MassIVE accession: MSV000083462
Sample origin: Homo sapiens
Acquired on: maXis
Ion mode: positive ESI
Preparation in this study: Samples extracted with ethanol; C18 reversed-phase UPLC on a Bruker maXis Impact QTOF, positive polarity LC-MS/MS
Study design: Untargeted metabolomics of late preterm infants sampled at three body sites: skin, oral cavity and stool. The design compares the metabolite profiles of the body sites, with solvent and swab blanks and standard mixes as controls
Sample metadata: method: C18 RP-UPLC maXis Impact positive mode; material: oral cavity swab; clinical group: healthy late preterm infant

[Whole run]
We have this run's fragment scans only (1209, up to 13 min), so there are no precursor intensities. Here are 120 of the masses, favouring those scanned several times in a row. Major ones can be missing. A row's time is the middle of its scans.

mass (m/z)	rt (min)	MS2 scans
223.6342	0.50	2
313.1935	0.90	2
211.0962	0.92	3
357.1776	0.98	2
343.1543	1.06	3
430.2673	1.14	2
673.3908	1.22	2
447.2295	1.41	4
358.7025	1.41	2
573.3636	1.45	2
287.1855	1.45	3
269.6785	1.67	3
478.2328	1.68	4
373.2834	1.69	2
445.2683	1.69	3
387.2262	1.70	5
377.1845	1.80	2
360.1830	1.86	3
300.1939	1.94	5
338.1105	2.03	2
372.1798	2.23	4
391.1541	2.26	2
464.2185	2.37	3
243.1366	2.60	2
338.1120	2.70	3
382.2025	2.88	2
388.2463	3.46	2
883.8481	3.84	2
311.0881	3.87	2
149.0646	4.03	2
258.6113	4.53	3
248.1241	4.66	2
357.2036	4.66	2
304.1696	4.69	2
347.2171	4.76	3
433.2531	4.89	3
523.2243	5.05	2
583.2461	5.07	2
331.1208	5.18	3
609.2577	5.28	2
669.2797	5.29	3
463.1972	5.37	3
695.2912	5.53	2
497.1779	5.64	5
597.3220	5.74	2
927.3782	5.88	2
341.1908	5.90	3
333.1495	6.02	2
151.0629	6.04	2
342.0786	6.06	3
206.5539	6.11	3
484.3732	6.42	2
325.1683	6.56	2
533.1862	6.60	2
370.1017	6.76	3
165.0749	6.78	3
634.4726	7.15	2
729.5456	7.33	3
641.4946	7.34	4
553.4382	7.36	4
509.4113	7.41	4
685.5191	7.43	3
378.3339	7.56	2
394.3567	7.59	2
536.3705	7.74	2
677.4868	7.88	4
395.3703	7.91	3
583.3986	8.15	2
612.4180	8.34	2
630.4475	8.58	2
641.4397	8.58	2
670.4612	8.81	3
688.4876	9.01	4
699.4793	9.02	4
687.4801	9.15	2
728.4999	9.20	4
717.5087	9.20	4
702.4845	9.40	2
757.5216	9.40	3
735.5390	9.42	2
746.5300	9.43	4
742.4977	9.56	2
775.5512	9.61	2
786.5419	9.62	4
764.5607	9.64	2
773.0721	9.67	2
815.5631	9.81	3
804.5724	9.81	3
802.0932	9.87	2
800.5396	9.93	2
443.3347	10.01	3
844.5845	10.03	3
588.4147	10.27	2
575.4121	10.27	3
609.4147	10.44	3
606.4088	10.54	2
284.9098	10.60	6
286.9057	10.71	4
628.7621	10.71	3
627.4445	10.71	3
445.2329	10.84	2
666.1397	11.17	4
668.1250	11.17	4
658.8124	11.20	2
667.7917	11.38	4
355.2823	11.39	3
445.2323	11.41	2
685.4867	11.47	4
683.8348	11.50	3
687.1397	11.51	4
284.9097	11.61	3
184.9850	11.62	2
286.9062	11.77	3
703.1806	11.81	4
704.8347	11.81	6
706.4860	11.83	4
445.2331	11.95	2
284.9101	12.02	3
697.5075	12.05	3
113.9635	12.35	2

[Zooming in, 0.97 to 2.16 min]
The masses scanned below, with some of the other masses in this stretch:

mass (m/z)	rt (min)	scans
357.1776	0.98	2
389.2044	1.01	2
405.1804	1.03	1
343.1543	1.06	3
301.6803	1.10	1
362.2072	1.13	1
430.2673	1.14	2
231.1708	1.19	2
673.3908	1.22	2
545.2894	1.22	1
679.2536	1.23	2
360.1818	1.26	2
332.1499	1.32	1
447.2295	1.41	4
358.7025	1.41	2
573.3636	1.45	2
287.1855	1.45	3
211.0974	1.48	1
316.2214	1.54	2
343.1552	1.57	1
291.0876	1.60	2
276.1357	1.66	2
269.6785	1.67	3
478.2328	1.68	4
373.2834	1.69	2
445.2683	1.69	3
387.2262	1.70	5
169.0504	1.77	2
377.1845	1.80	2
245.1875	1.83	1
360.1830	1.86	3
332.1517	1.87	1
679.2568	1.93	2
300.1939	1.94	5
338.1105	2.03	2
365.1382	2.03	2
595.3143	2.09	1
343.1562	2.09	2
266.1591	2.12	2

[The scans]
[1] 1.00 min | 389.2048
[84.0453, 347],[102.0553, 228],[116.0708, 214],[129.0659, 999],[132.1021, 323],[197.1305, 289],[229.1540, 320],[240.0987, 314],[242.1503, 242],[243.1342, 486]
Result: [M+H]+ of C16H28N4O7; a weak lead is Glu-Gln-Leu, CC(C)CC(NC(=O)C(CCC(N)=O)NC(=O)C(N)CCC(=O)O)C(=O)O or something close to it.
Annotated peaks: m/z 243.1342 C11H19N2O4+ (C5H10N2O3 lost) | m/z 242.1503 C11H20N3O3+ (C5H9NO4 lost) | m/z 240.0987 C10H14N3O4+ (C6H15NO3 lost) | m/z 229.1540 C11H21N2O3+ (C5H8N2O4 lost) | m/z 197.1305 C10H17N2O2+ (C6H12N2O5 lost) | m/z 132.1021 C6H14NO2+ | m/z 129.0659 C5H9N2O2+ | m/z 116.0708 C5H10NO2+ | m/z 102.0553 C4H8NO2+ | m/z 84.0453 C4H6NO+
Possible structures for C16H28N4O7 [M+H]+ (probability): Glu-Gln-Leu, CC(C)CC(NC(=O)C(CCC(N)=O)NC(=O)C(N)CCC(=O)O)C(=O)O: 0.24 | Glu-Gln-Ile, CCC(C)C(NC(=O)C(CCC(N)=O)NC(=O)C(N)CCC(=O)O)C(=O)O: 0.06 | Gln-Glu-Leu, CC(C)CC(NC(=O)C(CCC(=O)O)NC(=O)C(N)CCC(N)=O)C(=O)O: 0.03 | other: 0.67

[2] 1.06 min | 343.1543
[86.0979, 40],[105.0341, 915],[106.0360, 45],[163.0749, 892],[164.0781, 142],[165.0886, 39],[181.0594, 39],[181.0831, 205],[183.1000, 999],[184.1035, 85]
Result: [M+H]+ of C20H22O5; a weak lead is Di(propylene glycol) dibenzoate, CC(COCC(C)OC(=O)c1ccccc1)OC(=O)c1ccccc1 or something close to it.
Annotated peaks: m/z 183.1000 C10H15O3+ (C10H8O2 lost) | m/z 163.0749 C10H11O2+ (C10H12O3 lost) | m/z 105.0341 C7H5O+
Possible structures for C20H22O5 [M+H]+ (probability): Di(propylene glycol) dibenzoate, CC(COCC(C)OC(=O)c1ccccc1)OC(=O)c1ccccc1: 0.31 | 2-(2-benzoyloxypropoxy)propyl benzoate, CC(COC(=O)c1ccccc1)OCC(C)OC(=O)c1ccccc1: 0.20 | 3-(3-benzoyloxypropoxy)propyl benzoate, O=C(OCCCOCCCOC(=O)c1ccccc1)c1ccccc1: 0.10 | 3-(2-benzoyloxypropoxy)propyl benzoate, CC(COCCCOC(=O)c1ccccc1)OC(=O)c1ccccc1: 0.04 | other: 0.35

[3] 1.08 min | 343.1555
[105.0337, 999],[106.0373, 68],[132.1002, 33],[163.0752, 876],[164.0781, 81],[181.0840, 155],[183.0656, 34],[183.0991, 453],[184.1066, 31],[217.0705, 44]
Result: Tentatively Di(propylene glycol) dibenzoate, CC(COCC(C)OC(=O)c1ccccc1)OC(=O)c1ccccc1 (C20H22O5, [M+H]+).
Annotated peaks: m/z 163.0752 C10H11O2+ (C10H12O3 lost) | m/z 105.0337 C7H5O+
Possible structures for C20H22O5 [M+H]+ (probability): Di(propylene glycol) dibenzoate, CC(COCC(C)OC(=O)c1ccccc1)OC(=O)c1ccccc1: 0.58 | 2-(2-benzoyloxypropoxy)propyl benzoate, CC(COC(=O)c1ccccc1)OCC(C)OC(=O)c1ccccc1: 0.20 | 3-(3-benzoyloxypropoxy)propyl benzoate, O=C(OCCCOCCCOC(=O)c1ccccc1)c1ccccc1: 0.06 | 2-(1-benzoyloxypropan-2-yloxy)propyl benzoate, CC(COC(=O)c1ccccc1)OC(C)COC(=O)c1ccccc1: 0.06 | other: 0.10

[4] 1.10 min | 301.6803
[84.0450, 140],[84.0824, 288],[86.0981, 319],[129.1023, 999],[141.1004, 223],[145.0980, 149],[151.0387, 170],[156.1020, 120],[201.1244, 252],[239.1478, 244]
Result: Small ions: 86.0981 C5H12N+, 84.0824 C5H10N+. Commonly read as 86.0981 (leucine or isoleucine immonium), 84.0824 (lysine or pipecolate immonium), though other structures fit.

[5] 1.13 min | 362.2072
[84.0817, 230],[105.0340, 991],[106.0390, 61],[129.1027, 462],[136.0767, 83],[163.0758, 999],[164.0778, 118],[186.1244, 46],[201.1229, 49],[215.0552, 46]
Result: Small ions: 84.0817 C5H10N+. Commonly read as 84.0817 (lysine or pipecolate immonium), though other structures fit. Candidate ion formulas, none certain: C19H28N3O4+ 0.22.

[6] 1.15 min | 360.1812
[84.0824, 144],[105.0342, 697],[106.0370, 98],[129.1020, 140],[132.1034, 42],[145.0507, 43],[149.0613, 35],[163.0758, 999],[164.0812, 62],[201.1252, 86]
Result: Tentatively Di(propylene glycol) dibenzoate, CC(COCC(C)OC(=O)c1ccccc1)OC(=O)c1ccccc1 (C20H22O5, [M+NH4]+).
Annotated peaks: m/z 163.0758 C10H11O2+ (C10H15NO3 lost) | m/z 145.0507 C6H9O4+ | m/z 105.0342 C7H5O+
Possible structures for C20H22O5 [M+NH4]+ (probability): Di(propylene glycol) dibenzoate, CC(COCC(C)OC(=O)c1ccccc1)OC(=O)c1ccccc1: 0.61 | 2-(2-benzoyloxypropoxy)propyl benzoate, CC(COC(=O)c1ccccc1)OCC(C)OC(=O)c1ccccc1: 0.14 | 2-(1-benzoyloxypropan-2-yloxy)propyl benzoate, CC(COC(=O)c1ccccc1)OC(C)COC(=O)c1ccccc1: 0.06 | 3-(3-benzoyloxypropoxy)propyl benzoate, O=C(OCCCOCCCOC(=O)c1ccccc1)c1ccccc1: 0.04 | other: 0.15

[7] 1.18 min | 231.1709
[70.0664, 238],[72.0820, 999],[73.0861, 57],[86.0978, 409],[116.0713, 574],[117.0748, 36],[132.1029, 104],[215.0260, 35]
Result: Composition C11H23N2O3+; not identified further.
Annotated peaks: m/z 132.1029 C6H14NO2+ (C5H9NO lost) | m/z 116.0713 C5H10NO2+ (C6H13NO lost) | m/z 86.0978 C5H12N+ (C6H11NO3 lost) | m/z 72.0820 C4H10N+ (C7H13NO3 lost) | m/z 70.0664 C4H8N+ (C7H15NO3 lost)

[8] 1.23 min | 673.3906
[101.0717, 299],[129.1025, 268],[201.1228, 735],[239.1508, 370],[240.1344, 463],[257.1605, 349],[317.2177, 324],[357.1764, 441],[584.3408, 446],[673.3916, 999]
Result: C29H53N8O10+; most likely C29H52N8O10 as [M+H]+. No structure assigned. Class: Carboxylic acids and derivatives.
Annotated peaks: m/z 673.3916 C29H53N8O10+ (precursor) | m/z 584.3408 C26H46N7O8+ (C3H7NO2 lost) | m/z 240.1344 C11H18N3O3+ | m/z 129.1025 C6H13N2O+ | m/z 101.0717 C4H9N2O+

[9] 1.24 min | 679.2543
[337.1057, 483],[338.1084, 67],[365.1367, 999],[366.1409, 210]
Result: Candidate ion formulas, none certain: C40H39O10+ 0.15.

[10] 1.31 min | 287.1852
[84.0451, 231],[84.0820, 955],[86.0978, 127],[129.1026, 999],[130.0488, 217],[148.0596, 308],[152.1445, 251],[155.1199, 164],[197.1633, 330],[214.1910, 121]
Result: Small ions: 155.1199 C8H15N2O+, 152.1445 C10H18N+, 86.0978 C5H12N+, 84.0820 C5H10N+, 84.0451 C4H6NO+. Commonly read as 84.0820 (lysine or pipecolate immonium), 84.0451 (glutamate or glutamine fragment), though other structures fit.

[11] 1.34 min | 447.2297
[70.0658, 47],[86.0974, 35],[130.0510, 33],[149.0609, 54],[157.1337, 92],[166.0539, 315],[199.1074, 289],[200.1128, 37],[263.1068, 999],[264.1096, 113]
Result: Reads as magnesium adduct ion (MgC15H36N4O8Na+).

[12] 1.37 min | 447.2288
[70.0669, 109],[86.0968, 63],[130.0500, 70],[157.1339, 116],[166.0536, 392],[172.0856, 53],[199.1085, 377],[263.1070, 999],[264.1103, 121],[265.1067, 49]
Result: Reads as magnesium adduct ion (MgC15H36N4O8Na+).

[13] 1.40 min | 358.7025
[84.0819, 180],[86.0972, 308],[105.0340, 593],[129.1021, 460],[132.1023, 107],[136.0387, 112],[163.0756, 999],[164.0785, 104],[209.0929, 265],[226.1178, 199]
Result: Small ions: 86.0972 C5H12N+, 84.0819 C5H10N+. Commonly read as 86.0972 (leucine or isoleucine immonium), 84.0819 (lysine or pipecolate immonium), though other structures fit.

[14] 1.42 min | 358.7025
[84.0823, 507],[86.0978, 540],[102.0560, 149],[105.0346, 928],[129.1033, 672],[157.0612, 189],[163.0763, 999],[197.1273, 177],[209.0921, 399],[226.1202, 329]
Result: Small ions: 102.0560 C4H8NO2+, 86.0978 C5H12N+, 84.0823 C5H10N+. Commonly read as 86.0978 (leucine or isoleucine immonium), 84.0823 (lysine or pipecolate immonium), though other structures fit.

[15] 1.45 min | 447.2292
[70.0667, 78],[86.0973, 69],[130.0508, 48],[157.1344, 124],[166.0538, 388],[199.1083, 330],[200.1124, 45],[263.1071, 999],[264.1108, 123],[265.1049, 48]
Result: Reads as magnesium adduct ion (MgC15H36N4O8Na+).

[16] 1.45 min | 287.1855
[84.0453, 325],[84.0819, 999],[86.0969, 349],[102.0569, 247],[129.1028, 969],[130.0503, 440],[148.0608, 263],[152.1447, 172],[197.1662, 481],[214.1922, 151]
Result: Small ions: 152.1447 C10H18N+, 86.0969 C5H12N+, 84.0819 C5H10N+, 84.0453 C4H6NO+. Commonly read as 86.0969 (leucine or isoleucine immonium), 84.0819 (lysine or pipecolate immonium), 84.0453 (glutamate or glutamine fragment), though other structures fit.

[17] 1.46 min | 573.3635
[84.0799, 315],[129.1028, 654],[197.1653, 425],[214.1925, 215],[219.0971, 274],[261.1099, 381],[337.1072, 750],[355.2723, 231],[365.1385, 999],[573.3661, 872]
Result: Small ions: 84.0799 C5H10N+. Commonly read as 84.0799 (lysine or pipecolate immonium), though other structures fit.

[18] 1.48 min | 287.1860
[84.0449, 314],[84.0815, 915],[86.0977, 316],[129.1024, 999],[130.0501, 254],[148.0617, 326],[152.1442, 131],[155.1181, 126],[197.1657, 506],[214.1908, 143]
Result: Small ions: 86.0977 C5H12N+, 84.0815 C5H10N+. Commonly read as 86.0977 (leucine or isoleucine immonium), 84.0815 (lysine or pipecolate immonium), though other structures fit. Candidate ion formulas, none certain: C16H23N4O+ 0.21.

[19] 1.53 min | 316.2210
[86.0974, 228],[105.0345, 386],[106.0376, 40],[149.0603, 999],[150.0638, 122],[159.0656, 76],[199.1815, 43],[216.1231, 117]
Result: Small ions: 86.0974 C5H12N+. Commonly read as 86.0974 (leucine or isoleucine immonium), though other structures fit. Candidate ion formulas, none certain: C15H30N3O4+ 0.10.

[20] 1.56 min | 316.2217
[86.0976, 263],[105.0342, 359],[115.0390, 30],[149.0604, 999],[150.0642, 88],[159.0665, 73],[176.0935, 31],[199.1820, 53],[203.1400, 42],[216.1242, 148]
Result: Small ions: 86.0976 C5H12N+. Commonly read as 86.0976 (leucine or isoleucine immonium), though other structures fit. Candidate ion formulas, none certain: C15H30N3O4+ 0.46.

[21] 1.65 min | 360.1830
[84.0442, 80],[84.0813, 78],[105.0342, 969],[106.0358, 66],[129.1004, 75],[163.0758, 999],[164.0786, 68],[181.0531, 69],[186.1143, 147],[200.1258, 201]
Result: Tentatively Di(propylene glycol) dibenzoate, CC(COCC(C)OC(=O)c1ccccc1)OC(=O)c1ccccc1 (C20H22O5, [M+NH4]+).
Annotated peaks: m/z 186.1143 C9H16NO3+ (C11H10O2 lost) | m/z 163.0758 C10H11O2+ (C10H15NO3 lost) | m/z 105.0342 C7H5O+
Possible structures for C20H22O5 [M+NH4]+ (probability): Di(propylene glycol) dibenzoate, CC(COCC(C)OC(=O)c1ccccc1)OC(=O)c1ccccc1: 0.59 | 2-(2-benzoyloxypropoxy)propyl benzoate, CC(COC(=O)c1ccccc1)OCC(C)OC(=O)c1ccccc1: 0.14 | 2-(1-benzoyloxypropan-2-yloxy)propyl benzoate, CC(COC(=O)c1ccccc1)OC(C)COC(=O)c1ccccc1: 0.06 | 3-(3-benzoyloxypropoxy)propyl benzoate, O=C(OCCCOCCCOC(=O)c1ccccc1)c1ccccc1: 0.04 | other: 0.17

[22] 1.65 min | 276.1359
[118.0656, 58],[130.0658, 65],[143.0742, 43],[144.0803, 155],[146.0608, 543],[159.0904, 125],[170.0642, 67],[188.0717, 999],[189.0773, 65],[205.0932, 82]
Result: Likely Alanyl-tryptophan, CC(N)C(=O)NC(Cc1c[nH]c2ccccc12)C(=O)O or a close isomer (C14H17N3O3, [M+H]+). Class: Carboxylic acids and derivatives.
Annotated peaks: m/z 188.0717 C11H10NO2+ (C3H8N2O lost) | m/z 159.0904 C10H11N2+ (C4H7NO3 lost) | m/z 146.0608 C9H8NO+ (C5H10N2O2 lost) | m/z 144.0803 C10H10N+ (C4H8N2O3 lost) | m/z 130.0658 C9H8N+ (C5H10N2O3 lost) | m/z 118.0656 C8H8N+ (C6H10N2O3 lost)

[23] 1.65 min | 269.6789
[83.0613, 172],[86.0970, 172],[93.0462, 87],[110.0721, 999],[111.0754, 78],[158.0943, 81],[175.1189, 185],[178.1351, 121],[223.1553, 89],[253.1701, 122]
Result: Unassigned.

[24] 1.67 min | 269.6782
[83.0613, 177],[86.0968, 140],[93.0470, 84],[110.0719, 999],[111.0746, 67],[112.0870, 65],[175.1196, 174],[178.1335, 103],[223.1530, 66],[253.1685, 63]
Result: Unassigned.

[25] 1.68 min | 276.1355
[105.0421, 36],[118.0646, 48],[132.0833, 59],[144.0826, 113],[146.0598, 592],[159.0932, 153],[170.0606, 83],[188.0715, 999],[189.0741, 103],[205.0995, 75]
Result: Likely Alanyl-tryptophan, CC(N)C(=O)NC(Cc1c[nH]c2ccccc12)C(=O)O or a close isomer (C14H17N3O3, [M+H]+).
Annotated peaks: m/z 205.0995 C11H13N2O2+ (C3H5NO lost) | m/z 188.0715 C11H10NO2+ (C3H8N2O lost) | m/z 170.0606 C11H8NO+ (C3H10N2O2 lost) | m/z 159.0932 C10H11N2+ (C4H7NO3 lost) | m/z 146.0598 C9H8NO+ (C5H10N2O2 lost) | m/z 144.0826 C10H10N+ (C4H8N2O3 lost) | m/z 118.0646 C8H8N+ (C6H10N2O3 lost)

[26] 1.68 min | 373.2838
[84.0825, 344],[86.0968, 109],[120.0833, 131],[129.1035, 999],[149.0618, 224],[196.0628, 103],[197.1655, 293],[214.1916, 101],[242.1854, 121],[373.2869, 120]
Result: [M+H]+ of C18H36N4O4; a weak lead is Leu-Lys-Leu, CC(C)CC(N)C(=O)NC(CCCCN)C(=O)NC(CC(C)C)C(=O)O or something close to it.
Annotated peaks: m/z 242.1854 C12H24N3O2+ (C6H13NO2 lost) | m/z 214.1916 C11H24N3O+ (C7H13NO3 lost) | m/z 197.1655 C11H21N2O+ (C7H16N2O3 lost) | m/z 196.0628 C9H10NO4+ | m/z 149.0618 C9H9O2+ | m/z 129.1035 C6H13N2O+ | m/z 86.0968 C5H12N+ | m/z 84.0825 C5H10N+

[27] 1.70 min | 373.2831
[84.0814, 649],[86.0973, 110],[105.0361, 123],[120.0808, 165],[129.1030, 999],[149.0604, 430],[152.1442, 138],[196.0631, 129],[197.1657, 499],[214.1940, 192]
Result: Small ions: 86.0973 C5H12N+, 84.0814 C5H10N+. Commonly read as 84.0814 (lysine or pipecolate immonium), though other structures fit. Candidate ion formulas, none certain: C23H37N2O2+ 0.10.

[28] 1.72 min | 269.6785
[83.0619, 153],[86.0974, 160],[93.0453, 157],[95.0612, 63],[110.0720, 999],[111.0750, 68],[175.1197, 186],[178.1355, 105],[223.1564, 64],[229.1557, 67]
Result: Not annotated.

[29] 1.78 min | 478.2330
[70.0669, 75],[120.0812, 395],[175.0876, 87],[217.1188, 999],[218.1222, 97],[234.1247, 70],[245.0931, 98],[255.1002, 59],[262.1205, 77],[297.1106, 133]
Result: C22H32N5O7+; most likely C22H31N5O7 as [M+H]+. No structure assigned.
Annotated peaks: m/z 245.0931 C13H13N2O3+ | m/z 234.1247 C12H16N3O2+ | m/z 217.1188 C9H17N2O4+ | m/z 175.0876 C10H11N2O+ | m/z 120.0812 C8H10N+ | m/z 70.0669 C4H8N+
Possible structures for C22H31N5O7 [M+H]+ (probability): CC(O)C(NC(=O)C1CCCN1C(=O)C(CC(N)=O)NC(=O)C(N)Cc1ccccc1)C(=O)O (in silico): 0.20 | other: 0.80

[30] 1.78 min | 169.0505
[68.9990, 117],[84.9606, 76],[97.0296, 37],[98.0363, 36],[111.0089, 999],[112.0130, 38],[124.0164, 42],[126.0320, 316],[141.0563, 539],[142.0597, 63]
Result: Tentatively 2,6-Dimethoxyquinone, COC1=CC(=O)C=C(OC)C1=O (C8H8O4, [M+H]+).
Annotated peaks: m/z 141.0563 C7H9O3+ (CO lost) | m/z 111.0089 C5H3O3+ (C3H6O lost) | m/z 68.9990 C3HO2+ (C5H8O2 lost)
Possible structures for C8H8O4 [M+H]+ (probability): 2,6-Dimethoxyquinone, COC1=CC(=O)C=C(OC)C1=O: 0.60 | 2,5-Dimethoxy-1,4-benzoquinone, COC1=CC(=O)C(OC)=CC1=O: 0.14 | 4,5-dimethoxycyclohexa-3,5-diene-1,2-dione, COC1=CC(=O)C(=O)C=C1OC: 0.05 | 3,5-dimethoxycyclohexa-3,5-diene-1,2-dione, COC1=CC(=O)C(=O)C(OC)=C1: 0.04 | other: 0.17

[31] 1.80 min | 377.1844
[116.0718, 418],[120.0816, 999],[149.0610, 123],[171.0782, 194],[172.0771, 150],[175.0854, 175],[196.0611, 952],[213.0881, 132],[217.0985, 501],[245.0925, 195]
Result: C18H25N4O5+; most likely C18H24N4O5 as [M+H]+. No structure assigned.
Annotated peaks: m/z 245.0925 C13H13N2O3+ (C5H12N2O2 lost) | m/z 217.0985 C12H13N2O2+ (C6H12N2O3 lost) | m/z 213.0881 C9H13N2O4+ (C9H12N2O lost) | m/z 196.0611 C9H10NO4+ (C9H15N3O lost) | m/z 175.0854 C10H11N2O+ | m/z 172.0771 C11H10NO+ | m/z 171.0782 C7H11N2O3+ | m/z 149.0610 C9H9O2+ | m/z 120.0816 C8H10N+ | m/z 116.0718 C5H10NO2+
Possible structures for C18H24N4O5 [M+H]+ (probability): Phe-Asn-Pro, NC(=O)CC(NC(=O)C(N)Cc1ccccc1)C(=O)N1CCCC1C(=O)O: 0.49 | other: 0.51

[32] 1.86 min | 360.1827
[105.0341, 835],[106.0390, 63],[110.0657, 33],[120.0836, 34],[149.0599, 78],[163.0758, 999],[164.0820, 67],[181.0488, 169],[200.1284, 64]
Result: Tentatively Di(propylene glycol) dibenzoate, CC(COCC(C)OC(=O)c1ccccc1)OC(=O)c1ccccc1 (C20H22O5, [M+NH4]+).
Annotated peaks: m/z 200.1284 C10H18NO3+ (C10H8O2 lost) | m/z 181.0488 C9H9O4+ (C11H17NO lost) | m/z 163.0758 C10H11O2+ (C10H15NO3 lost) | m/z 149.0599 C9H9O2+ | m/z 105.0341 C7H5O+
Possible structures for C20H22O5 [M+NH4]+ (probability): Di(propylene glycol) dibenzoate, CC(COCC(C)OC(=O)c1ccccc1)OC(=O)c1ccccc1: 0.62 | 2-(2-benzoyloxypropoxy)propyl benzoate, CC(COC(=O)c1ccccc1)OCC(C)OC(=O)c1ccccc1: 0.14 | 2-(1-benzoyloxypropan-2-yloxy)propyl benzoate, CC(COC(=O)c1ccccc1)OC(C)COC(=O)c1ccccc1: 0.06 | 3-(3-benzoyloxypropoxy)propyl benzoate, O=C(OCCCOCCCOC(=O)c1ccccc1)c1ccccc1: 0.04 | other: 0.14

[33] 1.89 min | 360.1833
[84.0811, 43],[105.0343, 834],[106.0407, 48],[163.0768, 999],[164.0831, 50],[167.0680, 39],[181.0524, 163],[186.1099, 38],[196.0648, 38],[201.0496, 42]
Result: Tentatively Di(propylene glycol) dibenzoate, CC(COCC(C)OC(=O)c1ccccc1)OC(=O)c1ccccc1 (C20H22O5, [M+NH4]+).
Annotated peaks: m/z 163.0768 C10H11O2+ (C10H15NO3 lost) | m/z 105.0343 C7H5O+
Possible structures for C20H22O5 [M+NH4]+ (probability): Di(propylene glycol) dibenzoate, CC(COCC(C)OC(=O)c1ccccc1)OC(=O)c1ccccc1: 0.62 | 2-(2-benzoyloxypropoxy)propyl benzoate, CC(COC(=O)c1ccccc1)OCC(C)OC(=O)c1ccccc1: 0.14 | 2-(1-benzoyloxypropan-2-yloxy)propyl benzoate, CC(COC(=O)c1ccccc1)OC(C)COC(=O)c1ccccc1: 0.06 | 3-(3-benzoyloxypropoxy)propyl benzoate, O=C(OCCCOCCCOC(=O)c1ccccc1)c1ccccc1: 0.04 | other: 0.14

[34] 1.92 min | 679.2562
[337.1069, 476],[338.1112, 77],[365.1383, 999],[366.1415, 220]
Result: Candidate ion formulas, none certain: C31H44NaO15+ 0.11; C28H43N2O17+ 0.10.

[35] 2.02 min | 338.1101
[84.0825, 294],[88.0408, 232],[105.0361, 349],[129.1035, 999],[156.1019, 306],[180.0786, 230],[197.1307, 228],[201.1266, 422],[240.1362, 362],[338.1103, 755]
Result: Neutral losses: H3PO4 to 240.1362. Small ions: 88.0408 C3H6NO2+, 84.0825 C5H10N+. Commonly read as 84.0825 (lysine or pipecolate immonium), though other structures fit.

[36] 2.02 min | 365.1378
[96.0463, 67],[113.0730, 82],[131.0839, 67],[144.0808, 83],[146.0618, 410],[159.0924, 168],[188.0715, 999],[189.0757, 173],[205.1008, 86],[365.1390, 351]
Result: Best ion formula, uncertain: C20H22NaO5+. This scan alone may not settle the call. Much of the strong signal is not assigned to this ion.

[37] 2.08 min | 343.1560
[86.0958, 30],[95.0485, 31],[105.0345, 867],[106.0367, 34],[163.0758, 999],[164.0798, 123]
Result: Tentatively Di(propylene glycol) dibenzoate, CC(COCC(C)OC(=O)c1ccccc1)OC(=O)c1ccccc1 (C20H22O5, [M+H]+).
Annotated peaks: m/z 163.0758 C10H11O2+ (C10H12O3 lost) | m/z 105.0345 C7H5O+
Possible structures for C20H22O5 [M+H]+ (probability): Di(propylene glycol) dibenzoate, CC(COCC(C)OC(=O)c1ccccc1)OC(=O)c1ccccc1: 0.61 | 2-(2-benzoyloxypropoxy)propyl benzoate, CC(COC(=O)c1ccccc1)OCC(C)OC(=O)c1ccccc1: 0.11 | 3-(3-benzoyloxypropoxy)propyl benzoate, O=C(OCCCOCCCOC(=O)c1ccccc1)c1ccccc1: 0.10 | 2-(1-benzoyloxypropan-2-yloxy)propyl benzoate, CC(COC(=O)c1ccccc1)OC(C)COC(=O)c1ccccc1: 0.09 | other: 0.09

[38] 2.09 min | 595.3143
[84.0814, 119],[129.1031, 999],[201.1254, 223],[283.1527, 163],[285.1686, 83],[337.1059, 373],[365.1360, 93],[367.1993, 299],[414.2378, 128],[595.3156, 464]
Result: C27H43N6O9+; most likely C27H42N6O9 as [M+H]+. No structure assigned. Class: Polypeptides.
Annotated peaks: m/z 595.3156 C27H43N6O9+ (precursor) | m/z 365.1360 C17H21N2O7+ | m/z 337.1059 C15H17N2O7+ | m/z 201.1254 C9H17N2O3+ | m/z 129.1031 C6H13N2O+ | m/z 84.0814 C5H10N+

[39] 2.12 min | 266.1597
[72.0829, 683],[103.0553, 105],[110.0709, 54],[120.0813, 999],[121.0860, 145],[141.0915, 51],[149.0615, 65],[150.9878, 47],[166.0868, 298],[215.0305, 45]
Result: Best ion formula, uncertain: C14H21N2O3+. The selected precursor is its M+1 isotope peak.

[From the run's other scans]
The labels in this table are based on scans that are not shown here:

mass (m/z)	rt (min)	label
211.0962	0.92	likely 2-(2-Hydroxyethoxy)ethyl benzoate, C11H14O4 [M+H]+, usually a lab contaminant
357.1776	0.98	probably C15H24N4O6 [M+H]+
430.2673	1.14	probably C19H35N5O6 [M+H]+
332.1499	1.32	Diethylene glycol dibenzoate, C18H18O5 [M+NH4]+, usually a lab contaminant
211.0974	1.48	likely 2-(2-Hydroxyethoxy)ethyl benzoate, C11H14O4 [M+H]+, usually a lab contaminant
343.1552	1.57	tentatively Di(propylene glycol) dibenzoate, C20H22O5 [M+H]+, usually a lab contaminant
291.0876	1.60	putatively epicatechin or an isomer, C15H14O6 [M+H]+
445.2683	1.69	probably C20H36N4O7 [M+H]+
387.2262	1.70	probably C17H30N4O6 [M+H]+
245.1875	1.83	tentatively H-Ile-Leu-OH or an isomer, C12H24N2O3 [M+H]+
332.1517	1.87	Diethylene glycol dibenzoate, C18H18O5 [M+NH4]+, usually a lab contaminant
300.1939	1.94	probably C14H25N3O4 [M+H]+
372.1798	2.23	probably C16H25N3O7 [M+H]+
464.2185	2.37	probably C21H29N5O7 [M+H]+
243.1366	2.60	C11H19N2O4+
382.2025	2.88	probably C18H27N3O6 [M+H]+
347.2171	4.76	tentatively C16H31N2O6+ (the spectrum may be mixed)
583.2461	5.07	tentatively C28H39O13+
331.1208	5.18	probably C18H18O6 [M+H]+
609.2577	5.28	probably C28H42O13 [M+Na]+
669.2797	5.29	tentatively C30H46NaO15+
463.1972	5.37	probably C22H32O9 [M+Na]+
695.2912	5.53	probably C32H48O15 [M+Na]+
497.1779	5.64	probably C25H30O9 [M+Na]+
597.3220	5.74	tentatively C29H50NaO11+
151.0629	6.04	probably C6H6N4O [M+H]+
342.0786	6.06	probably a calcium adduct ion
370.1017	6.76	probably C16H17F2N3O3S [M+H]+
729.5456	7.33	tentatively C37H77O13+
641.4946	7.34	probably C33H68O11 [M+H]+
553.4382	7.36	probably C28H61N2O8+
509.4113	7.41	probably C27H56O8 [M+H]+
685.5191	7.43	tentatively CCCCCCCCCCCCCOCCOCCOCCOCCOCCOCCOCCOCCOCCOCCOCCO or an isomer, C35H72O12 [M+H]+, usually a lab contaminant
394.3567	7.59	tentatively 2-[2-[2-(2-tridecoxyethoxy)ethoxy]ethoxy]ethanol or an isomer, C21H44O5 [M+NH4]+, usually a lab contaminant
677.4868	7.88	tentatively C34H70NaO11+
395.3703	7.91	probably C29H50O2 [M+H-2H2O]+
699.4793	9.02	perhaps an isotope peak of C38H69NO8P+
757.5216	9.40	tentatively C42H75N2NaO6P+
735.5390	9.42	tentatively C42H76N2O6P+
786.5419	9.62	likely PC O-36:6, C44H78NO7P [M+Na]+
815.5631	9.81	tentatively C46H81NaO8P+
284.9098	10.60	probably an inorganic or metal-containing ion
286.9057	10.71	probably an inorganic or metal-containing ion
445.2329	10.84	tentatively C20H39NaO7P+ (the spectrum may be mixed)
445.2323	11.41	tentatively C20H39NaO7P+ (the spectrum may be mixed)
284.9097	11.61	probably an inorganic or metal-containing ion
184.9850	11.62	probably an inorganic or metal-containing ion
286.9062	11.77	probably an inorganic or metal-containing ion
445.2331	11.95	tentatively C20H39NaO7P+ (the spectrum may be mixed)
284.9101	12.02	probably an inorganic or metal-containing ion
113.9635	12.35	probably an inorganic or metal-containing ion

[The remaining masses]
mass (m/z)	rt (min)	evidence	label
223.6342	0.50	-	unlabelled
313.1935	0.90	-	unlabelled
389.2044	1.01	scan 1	tentatively Glu-Gln-Leu or an isomer, C16H28N4O7 [M+H]+
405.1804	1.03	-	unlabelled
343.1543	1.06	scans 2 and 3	tentatively Di(propylene glycol) dibenzoate or an isomer, C20H22O5 [M+H]+, usually a lab contaminant
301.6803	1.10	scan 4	unlabelled
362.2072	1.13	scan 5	unlabelled
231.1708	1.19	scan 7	C11H23N2O3+
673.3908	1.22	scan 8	probably C29H52N8O10 [M+H]+
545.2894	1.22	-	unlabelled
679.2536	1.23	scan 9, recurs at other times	unlabelled (perhaps background, or a peak's tail)
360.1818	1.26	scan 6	tentatively Di(propylene glycol) dibenzoate, C20H22O5 [M+NH4]+, usually a lab contaminant
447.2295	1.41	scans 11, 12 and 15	probably a magnesium adduct ion
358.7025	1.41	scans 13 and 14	unlabelled
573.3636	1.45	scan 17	unlabelled
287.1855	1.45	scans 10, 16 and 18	unlabelled
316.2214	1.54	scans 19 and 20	unlabelled
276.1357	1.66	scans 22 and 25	likely Alanyl-tryptophan or an isomer, C14H17N3O3 [M+H]+
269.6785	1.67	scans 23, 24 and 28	unlabelled
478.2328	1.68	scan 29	probably C22H31N5O7 [M+H]+
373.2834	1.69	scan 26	tentatively Leu-Lys-Leu or an isomer, C18H36N4O4 [M+H]+
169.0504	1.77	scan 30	tentatively 2,6-Dimethoxyquinone, C8H8O4 [M+H]+
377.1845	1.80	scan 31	probably C18H24N4O5 [M+H]+
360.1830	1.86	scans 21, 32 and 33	tentatively Di(propylene glycol) dibenzoate, C20H22O5 [M+NH4]+, usually a lab contaminant
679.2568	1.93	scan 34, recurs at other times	unlabelled (perhaps background, or a peak's tail)
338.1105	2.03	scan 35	unlabelled
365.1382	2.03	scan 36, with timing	probably [M+Na]+ of the molecule that gives 343.1562 (tentatively Di(propylene glycol) dibenzoate), usually a lab contaminant
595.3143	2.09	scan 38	probably C27H42N6O9 [M+H]+
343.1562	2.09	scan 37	tentatively Di(propylene glycol) dibenzoate, C20H22O5 [M+H]+, usually a lab contaminant
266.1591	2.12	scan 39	perhaps an isotope peak of C14H21N2O3+
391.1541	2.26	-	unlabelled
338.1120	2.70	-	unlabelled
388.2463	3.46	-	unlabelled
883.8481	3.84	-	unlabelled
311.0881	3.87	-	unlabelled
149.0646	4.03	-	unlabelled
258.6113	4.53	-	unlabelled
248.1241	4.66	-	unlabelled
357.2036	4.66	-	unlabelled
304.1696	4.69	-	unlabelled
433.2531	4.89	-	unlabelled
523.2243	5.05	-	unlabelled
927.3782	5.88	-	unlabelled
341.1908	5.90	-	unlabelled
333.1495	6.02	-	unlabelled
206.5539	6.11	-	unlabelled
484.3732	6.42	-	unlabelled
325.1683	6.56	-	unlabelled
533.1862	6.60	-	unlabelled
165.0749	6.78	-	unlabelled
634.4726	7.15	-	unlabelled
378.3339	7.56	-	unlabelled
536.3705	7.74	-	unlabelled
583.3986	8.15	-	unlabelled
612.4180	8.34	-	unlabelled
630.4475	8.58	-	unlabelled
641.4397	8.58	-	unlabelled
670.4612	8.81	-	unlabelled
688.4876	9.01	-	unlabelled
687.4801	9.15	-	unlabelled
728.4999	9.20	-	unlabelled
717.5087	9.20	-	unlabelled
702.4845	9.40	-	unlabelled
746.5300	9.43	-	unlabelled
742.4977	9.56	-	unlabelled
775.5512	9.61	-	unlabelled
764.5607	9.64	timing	probably [M+H]+ of the molecule that gives 786.5419 (likely PC O-36:6)
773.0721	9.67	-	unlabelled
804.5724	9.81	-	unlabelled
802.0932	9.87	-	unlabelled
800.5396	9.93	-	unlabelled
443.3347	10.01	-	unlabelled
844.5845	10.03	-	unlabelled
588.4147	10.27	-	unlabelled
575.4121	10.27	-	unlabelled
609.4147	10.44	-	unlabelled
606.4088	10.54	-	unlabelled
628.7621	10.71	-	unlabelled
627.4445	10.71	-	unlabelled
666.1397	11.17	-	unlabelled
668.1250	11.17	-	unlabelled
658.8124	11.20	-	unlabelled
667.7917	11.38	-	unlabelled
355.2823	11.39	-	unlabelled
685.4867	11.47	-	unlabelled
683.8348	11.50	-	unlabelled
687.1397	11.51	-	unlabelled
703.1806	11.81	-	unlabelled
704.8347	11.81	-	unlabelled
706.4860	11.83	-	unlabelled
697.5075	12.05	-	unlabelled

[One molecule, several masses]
- At 2.09 min, 2 masses probably come from one molecule, tentatively Di(propylene glycol) dibenzoate (C20H22O5), usually a lab contaminant: 343.1562 [M+H]+ and 365.1382 [M+Na]+.
- At 9.62 min, 2 masses probably come from one molecule, likely PC O-36:6 (C44H78NO7P): 786.5419 [M+Na]+ and 764.5607 [M+H]+.